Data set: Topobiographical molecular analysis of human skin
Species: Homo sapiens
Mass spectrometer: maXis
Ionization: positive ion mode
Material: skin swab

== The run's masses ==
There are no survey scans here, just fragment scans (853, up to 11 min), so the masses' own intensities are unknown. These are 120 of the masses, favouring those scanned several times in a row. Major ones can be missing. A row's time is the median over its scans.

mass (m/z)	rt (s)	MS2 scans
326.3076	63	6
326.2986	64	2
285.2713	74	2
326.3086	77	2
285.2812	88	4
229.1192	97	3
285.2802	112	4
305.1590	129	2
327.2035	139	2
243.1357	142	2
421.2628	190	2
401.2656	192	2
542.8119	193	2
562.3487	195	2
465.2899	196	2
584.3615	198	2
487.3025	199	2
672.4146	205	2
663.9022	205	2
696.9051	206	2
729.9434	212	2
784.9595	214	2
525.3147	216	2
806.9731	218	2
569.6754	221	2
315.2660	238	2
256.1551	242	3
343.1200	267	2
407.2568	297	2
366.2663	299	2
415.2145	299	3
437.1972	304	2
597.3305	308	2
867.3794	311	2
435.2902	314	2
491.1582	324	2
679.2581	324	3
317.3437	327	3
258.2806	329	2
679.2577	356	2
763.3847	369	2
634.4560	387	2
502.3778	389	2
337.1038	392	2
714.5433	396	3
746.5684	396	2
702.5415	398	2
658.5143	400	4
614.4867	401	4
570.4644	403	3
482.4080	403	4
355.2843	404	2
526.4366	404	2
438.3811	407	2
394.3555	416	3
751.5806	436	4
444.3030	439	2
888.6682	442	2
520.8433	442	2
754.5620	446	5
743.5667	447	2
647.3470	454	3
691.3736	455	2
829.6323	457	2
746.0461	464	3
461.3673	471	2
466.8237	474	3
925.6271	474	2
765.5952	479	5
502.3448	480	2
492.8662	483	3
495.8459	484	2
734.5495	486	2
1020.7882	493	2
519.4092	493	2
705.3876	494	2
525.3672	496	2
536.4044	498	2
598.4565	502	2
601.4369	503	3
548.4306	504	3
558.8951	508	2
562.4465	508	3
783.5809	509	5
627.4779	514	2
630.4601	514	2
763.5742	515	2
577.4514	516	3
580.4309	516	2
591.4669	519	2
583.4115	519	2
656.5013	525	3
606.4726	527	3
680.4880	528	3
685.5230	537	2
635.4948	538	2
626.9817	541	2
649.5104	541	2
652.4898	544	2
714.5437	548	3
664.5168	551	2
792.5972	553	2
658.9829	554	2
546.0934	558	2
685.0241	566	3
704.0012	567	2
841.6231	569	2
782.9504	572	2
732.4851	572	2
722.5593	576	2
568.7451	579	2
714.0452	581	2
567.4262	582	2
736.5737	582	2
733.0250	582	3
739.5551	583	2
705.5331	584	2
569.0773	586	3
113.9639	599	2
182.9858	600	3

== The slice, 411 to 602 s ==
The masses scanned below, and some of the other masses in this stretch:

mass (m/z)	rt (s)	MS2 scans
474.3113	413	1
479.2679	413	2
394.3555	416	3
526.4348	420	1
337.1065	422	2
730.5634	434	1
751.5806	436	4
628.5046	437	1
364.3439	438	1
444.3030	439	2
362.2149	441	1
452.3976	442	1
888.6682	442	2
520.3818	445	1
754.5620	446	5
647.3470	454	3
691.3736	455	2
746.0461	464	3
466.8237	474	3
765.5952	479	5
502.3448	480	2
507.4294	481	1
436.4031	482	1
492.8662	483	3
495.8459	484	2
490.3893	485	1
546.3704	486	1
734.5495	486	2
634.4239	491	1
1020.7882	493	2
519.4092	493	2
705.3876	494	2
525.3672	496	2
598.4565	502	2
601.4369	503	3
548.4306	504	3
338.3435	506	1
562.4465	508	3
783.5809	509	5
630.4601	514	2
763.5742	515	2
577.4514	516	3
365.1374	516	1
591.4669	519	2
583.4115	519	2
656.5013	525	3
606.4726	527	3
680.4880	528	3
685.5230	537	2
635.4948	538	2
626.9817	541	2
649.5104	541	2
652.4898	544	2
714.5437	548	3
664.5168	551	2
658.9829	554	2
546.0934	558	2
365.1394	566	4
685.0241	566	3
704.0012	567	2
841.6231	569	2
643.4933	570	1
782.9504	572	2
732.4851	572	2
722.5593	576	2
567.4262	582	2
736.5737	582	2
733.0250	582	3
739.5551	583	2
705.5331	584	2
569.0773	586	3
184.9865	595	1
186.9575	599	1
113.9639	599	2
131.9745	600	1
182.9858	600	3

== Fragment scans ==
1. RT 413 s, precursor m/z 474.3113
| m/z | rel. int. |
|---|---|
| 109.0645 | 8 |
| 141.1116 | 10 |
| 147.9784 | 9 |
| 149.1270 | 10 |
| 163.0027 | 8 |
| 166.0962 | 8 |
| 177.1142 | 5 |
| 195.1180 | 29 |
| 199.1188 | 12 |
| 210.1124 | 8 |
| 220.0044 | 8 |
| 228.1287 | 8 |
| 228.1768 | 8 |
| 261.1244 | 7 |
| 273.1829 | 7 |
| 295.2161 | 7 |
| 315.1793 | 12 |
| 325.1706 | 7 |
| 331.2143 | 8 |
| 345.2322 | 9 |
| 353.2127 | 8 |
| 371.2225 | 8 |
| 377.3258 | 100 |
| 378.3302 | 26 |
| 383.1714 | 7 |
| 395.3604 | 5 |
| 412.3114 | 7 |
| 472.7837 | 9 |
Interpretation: Best ion formula, uncertain: C21H48NO8S+. This scan alone may not settle the call.
Fragment ions:
  109.0645 C7H9O+
  228.1768 C13H26NS+
  353.2127 C16H33O8+
  371.2225 C20H35O4S+
  377.3258 C21H45O5+
Chance of each structure for C21H44O8S [M+NH4]+:
  CCCCCCCCCCCCCOCCOCCOCCOCCOS(=O)(=O)O 0.32
  something else 0.68

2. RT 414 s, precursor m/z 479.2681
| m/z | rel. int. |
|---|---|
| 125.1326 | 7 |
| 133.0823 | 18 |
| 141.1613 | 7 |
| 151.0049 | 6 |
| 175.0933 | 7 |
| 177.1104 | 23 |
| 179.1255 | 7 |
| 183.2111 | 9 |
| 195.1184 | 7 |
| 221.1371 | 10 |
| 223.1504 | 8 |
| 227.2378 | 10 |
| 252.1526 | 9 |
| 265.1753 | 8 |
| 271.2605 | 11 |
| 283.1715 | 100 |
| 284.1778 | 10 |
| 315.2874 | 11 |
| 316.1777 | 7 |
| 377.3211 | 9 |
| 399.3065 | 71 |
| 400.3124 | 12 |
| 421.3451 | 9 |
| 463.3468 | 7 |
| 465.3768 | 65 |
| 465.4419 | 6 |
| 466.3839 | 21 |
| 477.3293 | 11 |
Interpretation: Ion C21H44NaO8S+, likely [M+Na]+ of C21H44O8S; structure open.
Fragment ions:
  125.1326 C9H17+
  141.1613 C10H21+
  151.0049 C4H7O4S+
  177.1104 C8H17O4+
  179.1255 C8H19O4+
  183.2111 C13H27+
  227.2378 C15H31O+
  271.2605 C17H35O2+
  315.2874 C19H39O3+
  399.3065 C21H44NaO5+
Chance of each structure for C21H44O8S [M+Na]+:
  CCCCCCCCCCCCCOCCOCCOCCOCCOS(=O)(=O)O 0.53
  something else 0.47

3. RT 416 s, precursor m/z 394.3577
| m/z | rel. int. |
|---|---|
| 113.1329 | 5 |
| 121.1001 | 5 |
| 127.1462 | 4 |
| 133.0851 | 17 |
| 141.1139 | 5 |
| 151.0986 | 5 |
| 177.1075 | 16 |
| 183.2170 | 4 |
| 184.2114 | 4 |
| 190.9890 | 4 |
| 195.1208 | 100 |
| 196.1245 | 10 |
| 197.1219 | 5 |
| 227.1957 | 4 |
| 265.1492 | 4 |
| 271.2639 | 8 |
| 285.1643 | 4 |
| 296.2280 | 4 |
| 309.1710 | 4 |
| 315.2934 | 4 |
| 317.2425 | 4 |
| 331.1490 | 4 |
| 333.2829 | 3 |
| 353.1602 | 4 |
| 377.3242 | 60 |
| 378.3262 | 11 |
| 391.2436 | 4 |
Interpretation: Ion C21H48NO5+, likely [M+NH4]+ of C21H44O5; structure open.
Fragment ions:
  113.1329 C8H17+
  121.1001 C9H13+
  127.1462 C9H19+
  195.1208 C8H19O5+
  377.3242 C21H45O5+
Chance of each structure for C21H44O5 [M+NH4]+:
  2-[2-[2-(2-tridecoxyethoxy)ethoxy]ethoxy]ethanol, CCCCCCCCCCCCCOCCOCCOCCOCCO 0.25
  2-[2-[2-[2-(11-methyldodecoxy)ethoxy]ethoxy]ethoxy]ethanol, CC(C)CCCCCCCCCCOCCOCCOCCOCCO 0.03
  something else 0.72

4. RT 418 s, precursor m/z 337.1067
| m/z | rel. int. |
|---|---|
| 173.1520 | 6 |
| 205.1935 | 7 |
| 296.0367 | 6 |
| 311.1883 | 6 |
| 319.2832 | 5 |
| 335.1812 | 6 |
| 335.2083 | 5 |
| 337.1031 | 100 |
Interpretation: Best ion formula, uncertain: C18H18NaO5+. This ion alone may not settle the call.

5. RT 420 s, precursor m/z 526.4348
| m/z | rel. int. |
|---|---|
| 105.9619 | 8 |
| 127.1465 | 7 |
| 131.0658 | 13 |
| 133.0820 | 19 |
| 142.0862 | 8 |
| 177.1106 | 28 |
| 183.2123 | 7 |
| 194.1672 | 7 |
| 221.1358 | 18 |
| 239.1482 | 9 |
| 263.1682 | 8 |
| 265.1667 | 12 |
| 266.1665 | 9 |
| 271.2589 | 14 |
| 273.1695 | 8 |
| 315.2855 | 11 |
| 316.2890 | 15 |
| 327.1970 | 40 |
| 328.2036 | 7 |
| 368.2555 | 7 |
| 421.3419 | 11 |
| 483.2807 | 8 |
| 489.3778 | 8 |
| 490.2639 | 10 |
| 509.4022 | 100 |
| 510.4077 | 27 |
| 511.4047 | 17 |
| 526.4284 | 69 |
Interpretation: Ion C27H60NO8+, likely [M+NH4]+ of C27H56O8; structure open. This scan alone may not settle the call.
Fragment ions:
  127.1465 C9H19+
  239.1482 C10H23O6+
  271.2589 C17H35O2+
  273.1695 C14H25O5+
  327.1970 C14H31O8+
  509.4022 C27H57O8+
  526.4284 precursor
Chance of each structure for C27H56O8 [M+NH4]+:
  CC(C)CCCCCCCCCCOCCOCCOCCOCCOCCOCCOCCO 0.12
  CCCCCCCCCCCCCOCCOCCOCCOCCOCCOCCOCCO 0.09
  something else 0.79

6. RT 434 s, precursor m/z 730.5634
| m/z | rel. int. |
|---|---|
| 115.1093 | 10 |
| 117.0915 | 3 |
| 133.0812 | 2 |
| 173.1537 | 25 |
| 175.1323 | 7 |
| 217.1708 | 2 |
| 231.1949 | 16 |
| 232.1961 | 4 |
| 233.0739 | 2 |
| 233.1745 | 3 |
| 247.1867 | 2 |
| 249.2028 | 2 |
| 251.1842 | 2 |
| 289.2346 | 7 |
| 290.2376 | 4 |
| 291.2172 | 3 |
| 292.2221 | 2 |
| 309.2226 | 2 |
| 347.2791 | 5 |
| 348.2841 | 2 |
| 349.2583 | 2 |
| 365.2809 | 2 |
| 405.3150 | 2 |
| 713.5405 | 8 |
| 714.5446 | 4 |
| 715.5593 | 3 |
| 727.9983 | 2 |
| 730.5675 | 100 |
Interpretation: Best ion formula, uncertain: C37H80NO12+. This ion alone may not settle the call.
Fragment ions:
  115.1093 C7H15O+
  117.0915 C6H13O2+
  173.1537 C10H21O2+
  175.1323 C9H19O3+
  231.1949 C13H27O3+
  233.1745 C12H25O4+
  247.1867 C13H27O4+
  249.2028 C13H29O4+
  251.1842 C12H27O5+
  289.2346 C16H33O4+
  291.2172 C15H31O5+
  347.2791 C19H39O5+
  349.2583 C18H37O6+
  365.2809 C26H37O+
  713.5405 C37H77O12+
  730.5675 precursor

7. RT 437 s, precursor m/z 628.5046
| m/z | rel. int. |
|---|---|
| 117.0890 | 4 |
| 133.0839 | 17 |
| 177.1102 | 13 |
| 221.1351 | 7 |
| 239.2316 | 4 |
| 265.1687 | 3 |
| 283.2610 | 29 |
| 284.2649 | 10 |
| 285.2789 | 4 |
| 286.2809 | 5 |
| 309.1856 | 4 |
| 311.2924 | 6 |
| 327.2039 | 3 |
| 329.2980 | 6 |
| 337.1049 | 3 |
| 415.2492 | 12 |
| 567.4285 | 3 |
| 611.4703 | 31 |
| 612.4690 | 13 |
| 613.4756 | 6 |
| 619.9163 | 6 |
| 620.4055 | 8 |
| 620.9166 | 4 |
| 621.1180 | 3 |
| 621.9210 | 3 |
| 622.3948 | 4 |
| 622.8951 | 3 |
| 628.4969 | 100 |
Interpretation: Best ion formula, uncertain: C32H70NO10+. This scan alone may not settle the call.
Fragment ions:
  117.0890 C6H13O2+
  133.0839 C6H13O3+
  177.1102 C8H17O4+
  221.1351 C10H21O5+
  283.2610 C18H35O2+
  285.2789 C18H37O2+
  311.2924 C20H39O2+
  415.2492 C18H39O10+
  611.4703 C32H67O10+
  612.4690 C31H66NO10+
  628.4969 precursor

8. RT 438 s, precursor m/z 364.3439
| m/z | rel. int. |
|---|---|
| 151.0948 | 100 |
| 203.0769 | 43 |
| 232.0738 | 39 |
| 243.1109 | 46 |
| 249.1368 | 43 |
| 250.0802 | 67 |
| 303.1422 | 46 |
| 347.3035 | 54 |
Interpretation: Best ion formula, uncertain: C20H46NO4+. This scan alone may not settle the call. Much of the strong signal is not assigned to this ion.

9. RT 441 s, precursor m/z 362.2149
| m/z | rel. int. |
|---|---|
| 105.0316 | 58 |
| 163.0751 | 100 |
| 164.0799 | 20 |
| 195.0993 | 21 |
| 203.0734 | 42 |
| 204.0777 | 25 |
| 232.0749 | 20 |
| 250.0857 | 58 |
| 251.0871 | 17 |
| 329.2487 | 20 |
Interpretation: Likely Octocrylene, CCCCC(CC)COC(=O)C(C#N)=C(c1ccccc1)c1ccccc1 (C24H27NO2, [M+H]+).
Fragment ions:
  105.0316 C7H5O+
  163.0751 C10H11O2+
  204.0777 C15H10N+ (*C(C#N)=C(c1ccccc1)c1ccccc1)
  232.0749 C16H10NO+ (*C(=O)C(C#N)=C(c1ccccc1)c1ccccc1)
  250.0857 C16H12NO2+ (*OC(=O)C(C#N)=C(c1ccccc1)c1ccccc1)
Chance of each structure for C24H27NO2 [M+H]+:
  Octocrylene, CCCCC(CC)COC(=O)C(C#N)=C(c1ccccc1)c1ccccc1 0.86
  octan-2-yl 2-cyano-3,3-diphenylprop-2-enoate, CCCCCCC(C)OC(=O)C(C#N)=C(c1ccccc1)c1ccccc1 0.05
  something else 0.09

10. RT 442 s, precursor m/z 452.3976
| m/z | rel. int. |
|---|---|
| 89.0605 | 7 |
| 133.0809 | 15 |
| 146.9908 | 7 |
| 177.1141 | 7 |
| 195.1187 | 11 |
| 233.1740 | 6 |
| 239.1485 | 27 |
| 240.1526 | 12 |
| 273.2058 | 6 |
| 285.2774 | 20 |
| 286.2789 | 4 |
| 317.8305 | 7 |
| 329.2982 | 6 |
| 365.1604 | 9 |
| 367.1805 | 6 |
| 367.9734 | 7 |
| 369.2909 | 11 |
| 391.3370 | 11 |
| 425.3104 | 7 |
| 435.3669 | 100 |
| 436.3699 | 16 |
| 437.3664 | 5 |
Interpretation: Ion C24H54NO6+, likely [M+NH4]+ of C24H50O6; structure open. This scan alone may not settle the call.
Fragment ions:
  233.1740 C12H25O4+
  239.1485 C10H23O6+
  391.3370 C22H47O5+
  435.3669 C24H51O6+
Chance of each structure for C24H50O6 [M+NH4]+:
  CCCCCCCCCCCCCCOCCOCCOCCOCCOCCO 0.42
  something else 0.58

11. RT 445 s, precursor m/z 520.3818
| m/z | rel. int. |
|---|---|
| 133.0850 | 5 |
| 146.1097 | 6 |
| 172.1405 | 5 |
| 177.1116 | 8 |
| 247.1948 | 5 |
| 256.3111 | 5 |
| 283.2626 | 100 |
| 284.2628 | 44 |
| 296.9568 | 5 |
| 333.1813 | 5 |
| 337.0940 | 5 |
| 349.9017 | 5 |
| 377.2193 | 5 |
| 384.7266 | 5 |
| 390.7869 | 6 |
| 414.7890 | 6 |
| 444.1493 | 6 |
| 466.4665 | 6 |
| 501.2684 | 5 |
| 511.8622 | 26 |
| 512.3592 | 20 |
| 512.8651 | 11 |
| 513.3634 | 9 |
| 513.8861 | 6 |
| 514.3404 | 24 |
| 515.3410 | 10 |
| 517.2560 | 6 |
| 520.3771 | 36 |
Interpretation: Best ion formula, uncertain: C25H55NNaO8+. This ion alone may not settle the call.

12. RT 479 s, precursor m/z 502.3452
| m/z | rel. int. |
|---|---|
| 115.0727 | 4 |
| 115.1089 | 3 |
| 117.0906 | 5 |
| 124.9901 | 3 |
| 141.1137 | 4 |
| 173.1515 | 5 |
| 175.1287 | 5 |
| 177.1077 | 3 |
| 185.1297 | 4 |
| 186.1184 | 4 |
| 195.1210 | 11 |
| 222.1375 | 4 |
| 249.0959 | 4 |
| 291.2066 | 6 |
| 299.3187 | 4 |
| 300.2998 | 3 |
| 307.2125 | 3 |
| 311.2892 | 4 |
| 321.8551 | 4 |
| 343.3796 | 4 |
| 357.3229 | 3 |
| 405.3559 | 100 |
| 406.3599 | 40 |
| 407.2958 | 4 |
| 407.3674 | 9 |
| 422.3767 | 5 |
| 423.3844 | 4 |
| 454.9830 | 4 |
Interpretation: Best ion formula, uncertain: C23H52NO8S+.
Fragment ions:
  117.0906 C6H13O2+
  173.1515 C10H21O2+
  405.3559 C23H49O5+
Chance of each structure for C23H48O8S [M+NH4]+:
  CCCCCCCCCCCCCCCOCCOCCOCCOCCOS(=O)(=O)O 0.53
  something else 0.47

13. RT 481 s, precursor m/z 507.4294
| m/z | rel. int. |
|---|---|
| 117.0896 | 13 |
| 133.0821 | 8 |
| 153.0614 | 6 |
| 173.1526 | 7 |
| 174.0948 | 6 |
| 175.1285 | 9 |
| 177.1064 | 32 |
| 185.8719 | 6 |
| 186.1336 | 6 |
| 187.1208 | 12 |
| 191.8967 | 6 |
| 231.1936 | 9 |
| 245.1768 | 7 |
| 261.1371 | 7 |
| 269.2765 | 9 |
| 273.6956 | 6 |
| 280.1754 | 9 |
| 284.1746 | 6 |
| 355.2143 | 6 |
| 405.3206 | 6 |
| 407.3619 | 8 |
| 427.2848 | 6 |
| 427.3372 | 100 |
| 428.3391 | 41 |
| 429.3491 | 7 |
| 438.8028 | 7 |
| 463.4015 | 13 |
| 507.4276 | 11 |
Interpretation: Best ion formula, uncertain: C28H59O7+. This ion alone may not settle the call.
Fragment ions:
  117.0896 C6H13O2+
  173.1526 C10H21O2+
  231.1936 C13H27O3+
  405.3206 C22H45O6+
  427.3372 C25H47O5+
  463.4015 C26H55O6+
  507.4276 precursor

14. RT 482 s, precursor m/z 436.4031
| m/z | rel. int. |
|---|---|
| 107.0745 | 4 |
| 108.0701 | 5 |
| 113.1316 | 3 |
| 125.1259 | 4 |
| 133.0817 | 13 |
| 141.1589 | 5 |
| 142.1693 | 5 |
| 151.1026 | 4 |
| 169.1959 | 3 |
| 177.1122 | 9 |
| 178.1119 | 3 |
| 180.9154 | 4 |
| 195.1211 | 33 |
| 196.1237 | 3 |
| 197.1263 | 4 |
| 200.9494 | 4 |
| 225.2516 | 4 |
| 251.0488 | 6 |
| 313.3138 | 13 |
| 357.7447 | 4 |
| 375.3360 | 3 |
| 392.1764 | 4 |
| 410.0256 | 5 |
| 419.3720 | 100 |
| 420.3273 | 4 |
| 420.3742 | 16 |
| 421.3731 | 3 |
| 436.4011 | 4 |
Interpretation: Best ion formula, uncertain: C24H54NO5+. This ion alone may not settle the call.
Fragment ions:
  195.1211 C8H19O5+
  419.3720 C24H51O5+
  436.4011 precursor

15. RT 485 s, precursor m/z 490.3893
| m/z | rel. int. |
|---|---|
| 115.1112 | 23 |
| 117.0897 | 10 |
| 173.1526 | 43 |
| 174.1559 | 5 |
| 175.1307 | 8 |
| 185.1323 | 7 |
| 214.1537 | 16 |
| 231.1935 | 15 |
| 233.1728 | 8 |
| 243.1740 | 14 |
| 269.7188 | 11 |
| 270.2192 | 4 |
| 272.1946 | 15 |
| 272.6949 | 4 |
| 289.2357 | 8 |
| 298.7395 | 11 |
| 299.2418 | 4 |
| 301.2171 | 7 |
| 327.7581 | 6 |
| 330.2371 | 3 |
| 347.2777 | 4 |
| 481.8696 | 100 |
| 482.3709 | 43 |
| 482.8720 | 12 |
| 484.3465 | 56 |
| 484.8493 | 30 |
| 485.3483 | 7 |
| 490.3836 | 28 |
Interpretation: Best ion formula, uncertain: C30H52NO4+. This scan alone may not settle the call. Much of the strong signal is not assigned to this ion.

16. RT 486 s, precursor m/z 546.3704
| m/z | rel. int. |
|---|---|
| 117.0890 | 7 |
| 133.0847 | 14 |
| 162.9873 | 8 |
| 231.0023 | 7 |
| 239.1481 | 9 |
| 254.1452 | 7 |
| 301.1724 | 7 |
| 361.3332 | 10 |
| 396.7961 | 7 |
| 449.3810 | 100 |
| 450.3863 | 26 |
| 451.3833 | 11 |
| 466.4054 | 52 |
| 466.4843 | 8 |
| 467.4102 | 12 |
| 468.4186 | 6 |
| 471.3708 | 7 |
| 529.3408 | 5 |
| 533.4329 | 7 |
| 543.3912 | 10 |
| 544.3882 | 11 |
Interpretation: Tentatively CCCCCCCCCCCCCCCOCCOCCOCCOCCOCCOS(=O)(=O)O or a related isomer (C25H52O9S, [M+NH4]+).
Fragment ions:
  117.0890 C6H13O2+
  133.0847 C6H13O3+
  162.9873 C4H3O7+
  239.1481 C10H23O6+
  449.3810 C25H53O6+
  529.3408 C25H53O9S+

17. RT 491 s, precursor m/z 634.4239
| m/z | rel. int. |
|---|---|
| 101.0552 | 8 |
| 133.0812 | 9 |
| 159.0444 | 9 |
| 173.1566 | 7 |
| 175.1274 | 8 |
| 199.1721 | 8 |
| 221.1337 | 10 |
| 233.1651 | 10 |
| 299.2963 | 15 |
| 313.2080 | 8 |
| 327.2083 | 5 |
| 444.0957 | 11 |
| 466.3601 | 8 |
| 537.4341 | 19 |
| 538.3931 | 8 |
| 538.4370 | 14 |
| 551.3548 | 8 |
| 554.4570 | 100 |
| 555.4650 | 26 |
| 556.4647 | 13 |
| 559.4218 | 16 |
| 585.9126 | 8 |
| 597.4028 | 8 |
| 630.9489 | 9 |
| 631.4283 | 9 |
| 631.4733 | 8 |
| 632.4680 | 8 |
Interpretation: Best ion formula, uncertain: C29H64NO11S+. This scan alone may not settle the call. Much of the strong signal is not assigned to this ion.

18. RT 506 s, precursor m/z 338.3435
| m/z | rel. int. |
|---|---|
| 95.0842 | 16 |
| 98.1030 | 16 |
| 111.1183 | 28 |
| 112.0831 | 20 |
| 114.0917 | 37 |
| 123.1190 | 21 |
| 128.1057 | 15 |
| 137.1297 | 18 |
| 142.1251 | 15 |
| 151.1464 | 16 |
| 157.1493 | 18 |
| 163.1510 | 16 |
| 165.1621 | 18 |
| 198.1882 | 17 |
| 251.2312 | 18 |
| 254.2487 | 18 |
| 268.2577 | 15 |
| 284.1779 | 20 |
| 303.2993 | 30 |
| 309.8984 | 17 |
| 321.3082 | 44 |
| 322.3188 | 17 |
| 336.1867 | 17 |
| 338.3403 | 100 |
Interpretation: Ion formula C22H44NO+; adduct and structure open. This scan alone may not settle the call.

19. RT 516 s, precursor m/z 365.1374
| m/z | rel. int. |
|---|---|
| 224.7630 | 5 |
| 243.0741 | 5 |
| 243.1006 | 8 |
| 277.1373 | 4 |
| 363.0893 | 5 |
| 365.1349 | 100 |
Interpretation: Ion formula C20H22NaO5+; adduct and structure open. This ion alone may not settle the call.

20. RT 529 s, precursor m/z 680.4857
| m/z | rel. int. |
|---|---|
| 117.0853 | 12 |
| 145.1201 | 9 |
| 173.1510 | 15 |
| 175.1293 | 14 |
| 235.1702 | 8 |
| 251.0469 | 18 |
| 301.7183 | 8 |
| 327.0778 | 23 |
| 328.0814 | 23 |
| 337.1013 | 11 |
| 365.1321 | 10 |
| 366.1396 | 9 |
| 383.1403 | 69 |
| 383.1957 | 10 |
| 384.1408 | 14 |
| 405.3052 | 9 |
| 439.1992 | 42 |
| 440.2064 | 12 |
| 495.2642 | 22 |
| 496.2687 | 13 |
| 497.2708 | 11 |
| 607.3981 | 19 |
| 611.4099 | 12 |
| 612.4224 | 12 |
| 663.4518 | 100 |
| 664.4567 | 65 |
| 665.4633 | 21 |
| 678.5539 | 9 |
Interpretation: Likely Tris(2,4-di-tert-butylphenyl)phosphate, CC(C)(C)c1ccc(OP(=O)(Oc2ccc(C(C)(C)C)cc2C(C)(C)C)Oc2ccc(C(C)(C)C)cc2C(C)(C)C)c(C(C)(C)C)c1 (C42H63O4P, [M+NH4]+).
Fragment ions:
  383.1403 C22H24O4P+
  439.1992 C26H32O4P+
  495.2642 C30H40O4P+
  663.4518 C42H64O4P+
Chance of each structure for C42H63O4P [M+NH4]+:
  Tris(2,4-di-tert-butylphenyl)phosphate, CC(C)(C)c1ccc(OP(=O)(Oc2ccc(C(C)(C)C)cc2C(C)(C)C)Oc2ccc(C(C)(C)C)cc2C(C)(C)C)c(C(C)(C)C)c1 0.80
  something else 0.20

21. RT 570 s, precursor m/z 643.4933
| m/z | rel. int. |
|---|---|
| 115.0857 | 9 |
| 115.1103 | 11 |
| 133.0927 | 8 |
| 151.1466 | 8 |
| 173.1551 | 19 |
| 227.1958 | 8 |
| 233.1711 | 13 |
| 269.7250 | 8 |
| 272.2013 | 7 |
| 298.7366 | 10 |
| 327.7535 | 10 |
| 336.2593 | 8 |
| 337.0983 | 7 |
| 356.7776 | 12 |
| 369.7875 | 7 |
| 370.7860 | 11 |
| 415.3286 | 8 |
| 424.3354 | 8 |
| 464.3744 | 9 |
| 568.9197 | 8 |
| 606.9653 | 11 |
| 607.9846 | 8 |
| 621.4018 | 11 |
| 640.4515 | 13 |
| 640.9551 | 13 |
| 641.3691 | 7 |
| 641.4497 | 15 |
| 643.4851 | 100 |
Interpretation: Best ion formula, uncertain: C36H68NO8+. The selected precursor is its M+1 isotope peak.

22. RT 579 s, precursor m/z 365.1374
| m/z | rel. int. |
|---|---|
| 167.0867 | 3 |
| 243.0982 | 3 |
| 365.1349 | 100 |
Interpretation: Best ion formula, uncertain: C20H22NaO5+. This ion alone may not settle the call.

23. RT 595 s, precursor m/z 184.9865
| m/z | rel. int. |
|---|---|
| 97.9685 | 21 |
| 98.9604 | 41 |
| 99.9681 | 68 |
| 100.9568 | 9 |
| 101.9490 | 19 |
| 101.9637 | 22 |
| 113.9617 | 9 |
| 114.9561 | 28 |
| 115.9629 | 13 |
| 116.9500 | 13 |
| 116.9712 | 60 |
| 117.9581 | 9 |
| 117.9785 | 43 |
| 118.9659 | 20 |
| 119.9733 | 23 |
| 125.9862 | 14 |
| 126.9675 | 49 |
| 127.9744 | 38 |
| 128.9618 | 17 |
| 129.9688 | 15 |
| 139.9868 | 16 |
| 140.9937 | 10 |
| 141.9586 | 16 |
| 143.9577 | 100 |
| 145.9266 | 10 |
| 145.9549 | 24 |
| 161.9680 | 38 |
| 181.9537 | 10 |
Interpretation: Likely inorganic or metal-containing ion. This scan alone may not settle the call.

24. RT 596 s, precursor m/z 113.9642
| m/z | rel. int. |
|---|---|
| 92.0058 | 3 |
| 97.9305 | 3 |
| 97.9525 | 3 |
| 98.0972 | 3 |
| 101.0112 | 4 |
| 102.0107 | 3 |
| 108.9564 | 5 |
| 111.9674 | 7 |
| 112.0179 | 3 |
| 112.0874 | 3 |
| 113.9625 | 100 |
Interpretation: Likely inorganic or metal-containing ion. This scan alone may not settle the call.

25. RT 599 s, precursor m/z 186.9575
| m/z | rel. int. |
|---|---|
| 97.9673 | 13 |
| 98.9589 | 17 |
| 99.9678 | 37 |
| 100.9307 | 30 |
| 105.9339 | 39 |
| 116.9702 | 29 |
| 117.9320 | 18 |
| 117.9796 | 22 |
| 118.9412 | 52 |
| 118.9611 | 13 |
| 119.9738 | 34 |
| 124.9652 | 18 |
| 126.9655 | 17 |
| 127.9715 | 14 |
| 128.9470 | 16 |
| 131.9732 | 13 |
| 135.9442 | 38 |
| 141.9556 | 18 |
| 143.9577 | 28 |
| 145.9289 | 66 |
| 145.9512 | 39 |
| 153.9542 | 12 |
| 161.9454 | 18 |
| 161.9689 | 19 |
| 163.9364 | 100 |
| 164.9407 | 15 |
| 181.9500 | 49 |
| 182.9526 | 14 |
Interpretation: Likely inorganic or metal-containing ion. This scan alone may not settle the call.

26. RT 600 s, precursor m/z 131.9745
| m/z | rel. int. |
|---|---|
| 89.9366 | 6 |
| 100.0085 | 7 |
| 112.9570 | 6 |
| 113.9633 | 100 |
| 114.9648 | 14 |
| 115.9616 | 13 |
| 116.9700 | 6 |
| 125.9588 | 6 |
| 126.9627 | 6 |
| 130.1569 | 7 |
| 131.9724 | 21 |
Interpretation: Likely inorganic or metal-containing ion. This scan alone may not settle the call.

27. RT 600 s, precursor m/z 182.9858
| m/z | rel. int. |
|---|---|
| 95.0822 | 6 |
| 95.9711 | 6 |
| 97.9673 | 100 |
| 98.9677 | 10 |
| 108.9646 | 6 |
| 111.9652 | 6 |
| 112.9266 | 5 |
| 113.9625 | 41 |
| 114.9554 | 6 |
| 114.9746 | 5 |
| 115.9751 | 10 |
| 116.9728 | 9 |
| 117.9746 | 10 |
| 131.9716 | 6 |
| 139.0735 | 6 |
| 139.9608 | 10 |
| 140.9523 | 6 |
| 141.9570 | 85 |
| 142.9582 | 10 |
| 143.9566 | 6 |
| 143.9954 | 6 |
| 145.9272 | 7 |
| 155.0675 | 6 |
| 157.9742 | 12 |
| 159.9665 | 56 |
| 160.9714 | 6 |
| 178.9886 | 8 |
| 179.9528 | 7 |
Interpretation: Likely inorganic or metal-containing ion.

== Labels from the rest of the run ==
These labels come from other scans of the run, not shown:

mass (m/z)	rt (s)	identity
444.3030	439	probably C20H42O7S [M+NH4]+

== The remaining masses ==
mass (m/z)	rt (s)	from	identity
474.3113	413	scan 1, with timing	probably [M+NH4]+ of the molecule that gives 479.2679 (C21H44O8S)
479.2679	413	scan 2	probably C21H44O8S [M+Na]+
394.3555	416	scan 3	probably C21H44O5 [M+NH4]+, in a PEG-type series, so probably a contaminant
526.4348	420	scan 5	probably C27H56O8 [M+NH4]+, in a PEG-type series, so probably a contaminant
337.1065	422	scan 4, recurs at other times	tentatively C18H18NaO5+ (perhaps background, or a peak's tail)
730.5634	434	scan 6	tentatively C37H80NO12+
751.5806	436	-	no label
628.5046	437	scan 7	tentatively C32H70NO10+
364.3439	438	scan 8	tentatively C20H46NO4+ (the spectrum may be mixed)
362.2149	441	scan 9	likely Octocrylene, C24H27NO2 [M+H]+, usually a lab contaminant
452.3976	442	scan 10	probably C24H50O6 [M+NH4]+
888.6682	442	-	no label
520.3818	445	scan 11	tentatively C25H55NNaO8+
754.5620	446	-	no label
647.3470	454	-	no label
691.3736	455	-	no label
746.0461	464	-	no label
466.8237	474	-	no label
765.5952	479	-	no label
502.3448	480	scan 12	tentatively C23H52NO8S+
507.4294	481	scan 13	tentatively C28H59O7+
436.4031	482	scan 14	tentatively C24H54NO5+
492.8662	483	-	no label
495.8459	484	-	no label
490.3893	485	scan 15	tentatively C30H52NO4+ (the spectrum may be mixed)
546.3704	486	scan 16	tentatively CCCCCCCCCCCCCCCOCCOCCOCCOCCOCCOS(=O)(=O)O or an isomer, C25H52O9S [M+NH4]+, usually a lab contaminant
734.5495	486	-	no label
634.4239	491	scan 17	tentatively C29H64NO11S+ (the spectrum may be mixed)
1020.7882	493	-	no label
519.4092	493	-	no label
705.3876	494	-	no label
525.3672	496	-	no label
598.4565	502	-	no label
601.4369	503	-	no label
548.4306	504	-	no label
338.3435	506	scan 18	probably C22H44NO+
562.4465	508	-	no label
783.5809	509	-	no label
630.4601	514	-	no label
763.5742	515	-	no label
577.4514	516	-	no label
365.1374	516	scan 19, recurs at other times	probably C20H22NaO5+ (perhaps background, or a peak's tail)
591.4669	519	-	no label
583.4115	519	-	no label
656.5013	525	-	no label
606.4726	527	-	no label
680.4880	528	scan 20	likely Tris(2,4-di-tert-butylphenyl)phosphate, C42H63O4P [M+NH4]+, usually a lab contaminant
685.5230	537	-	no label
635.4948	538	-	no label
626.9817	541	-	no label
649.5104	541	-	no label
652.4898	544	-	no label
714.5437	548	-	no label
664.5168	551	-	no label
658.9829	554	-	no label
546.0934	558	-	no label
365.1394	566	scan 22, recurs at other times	tentatively C20H22NaO5+ (perhaps background, or a peak's tail)
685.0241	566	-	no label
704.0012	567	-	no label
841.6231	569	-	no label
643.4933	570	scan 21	perhaps an isotope peak of C36H68NO8+
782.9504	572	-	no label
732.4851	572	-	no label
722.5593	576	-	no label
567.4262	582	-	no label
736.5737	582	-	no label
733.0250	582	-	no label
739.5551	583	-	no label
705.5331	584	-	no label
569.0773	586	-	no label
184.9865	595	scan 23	probably an inorganic or metal-containing ion
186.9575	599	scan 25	probably an inorganic or metal-containing ion
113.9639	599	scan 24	probably an inorganic or metal-containing ion
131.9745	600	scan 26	probably an inorganic or metal-containing ion
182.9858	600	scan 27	probably an inorganic or metal-containing ion

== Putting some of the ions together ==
- At 413 s, 2 masses probably come from one molecule, C21H44O8S: 479.2679 [M+Na]+ and 474.3113 [M+NH4]+.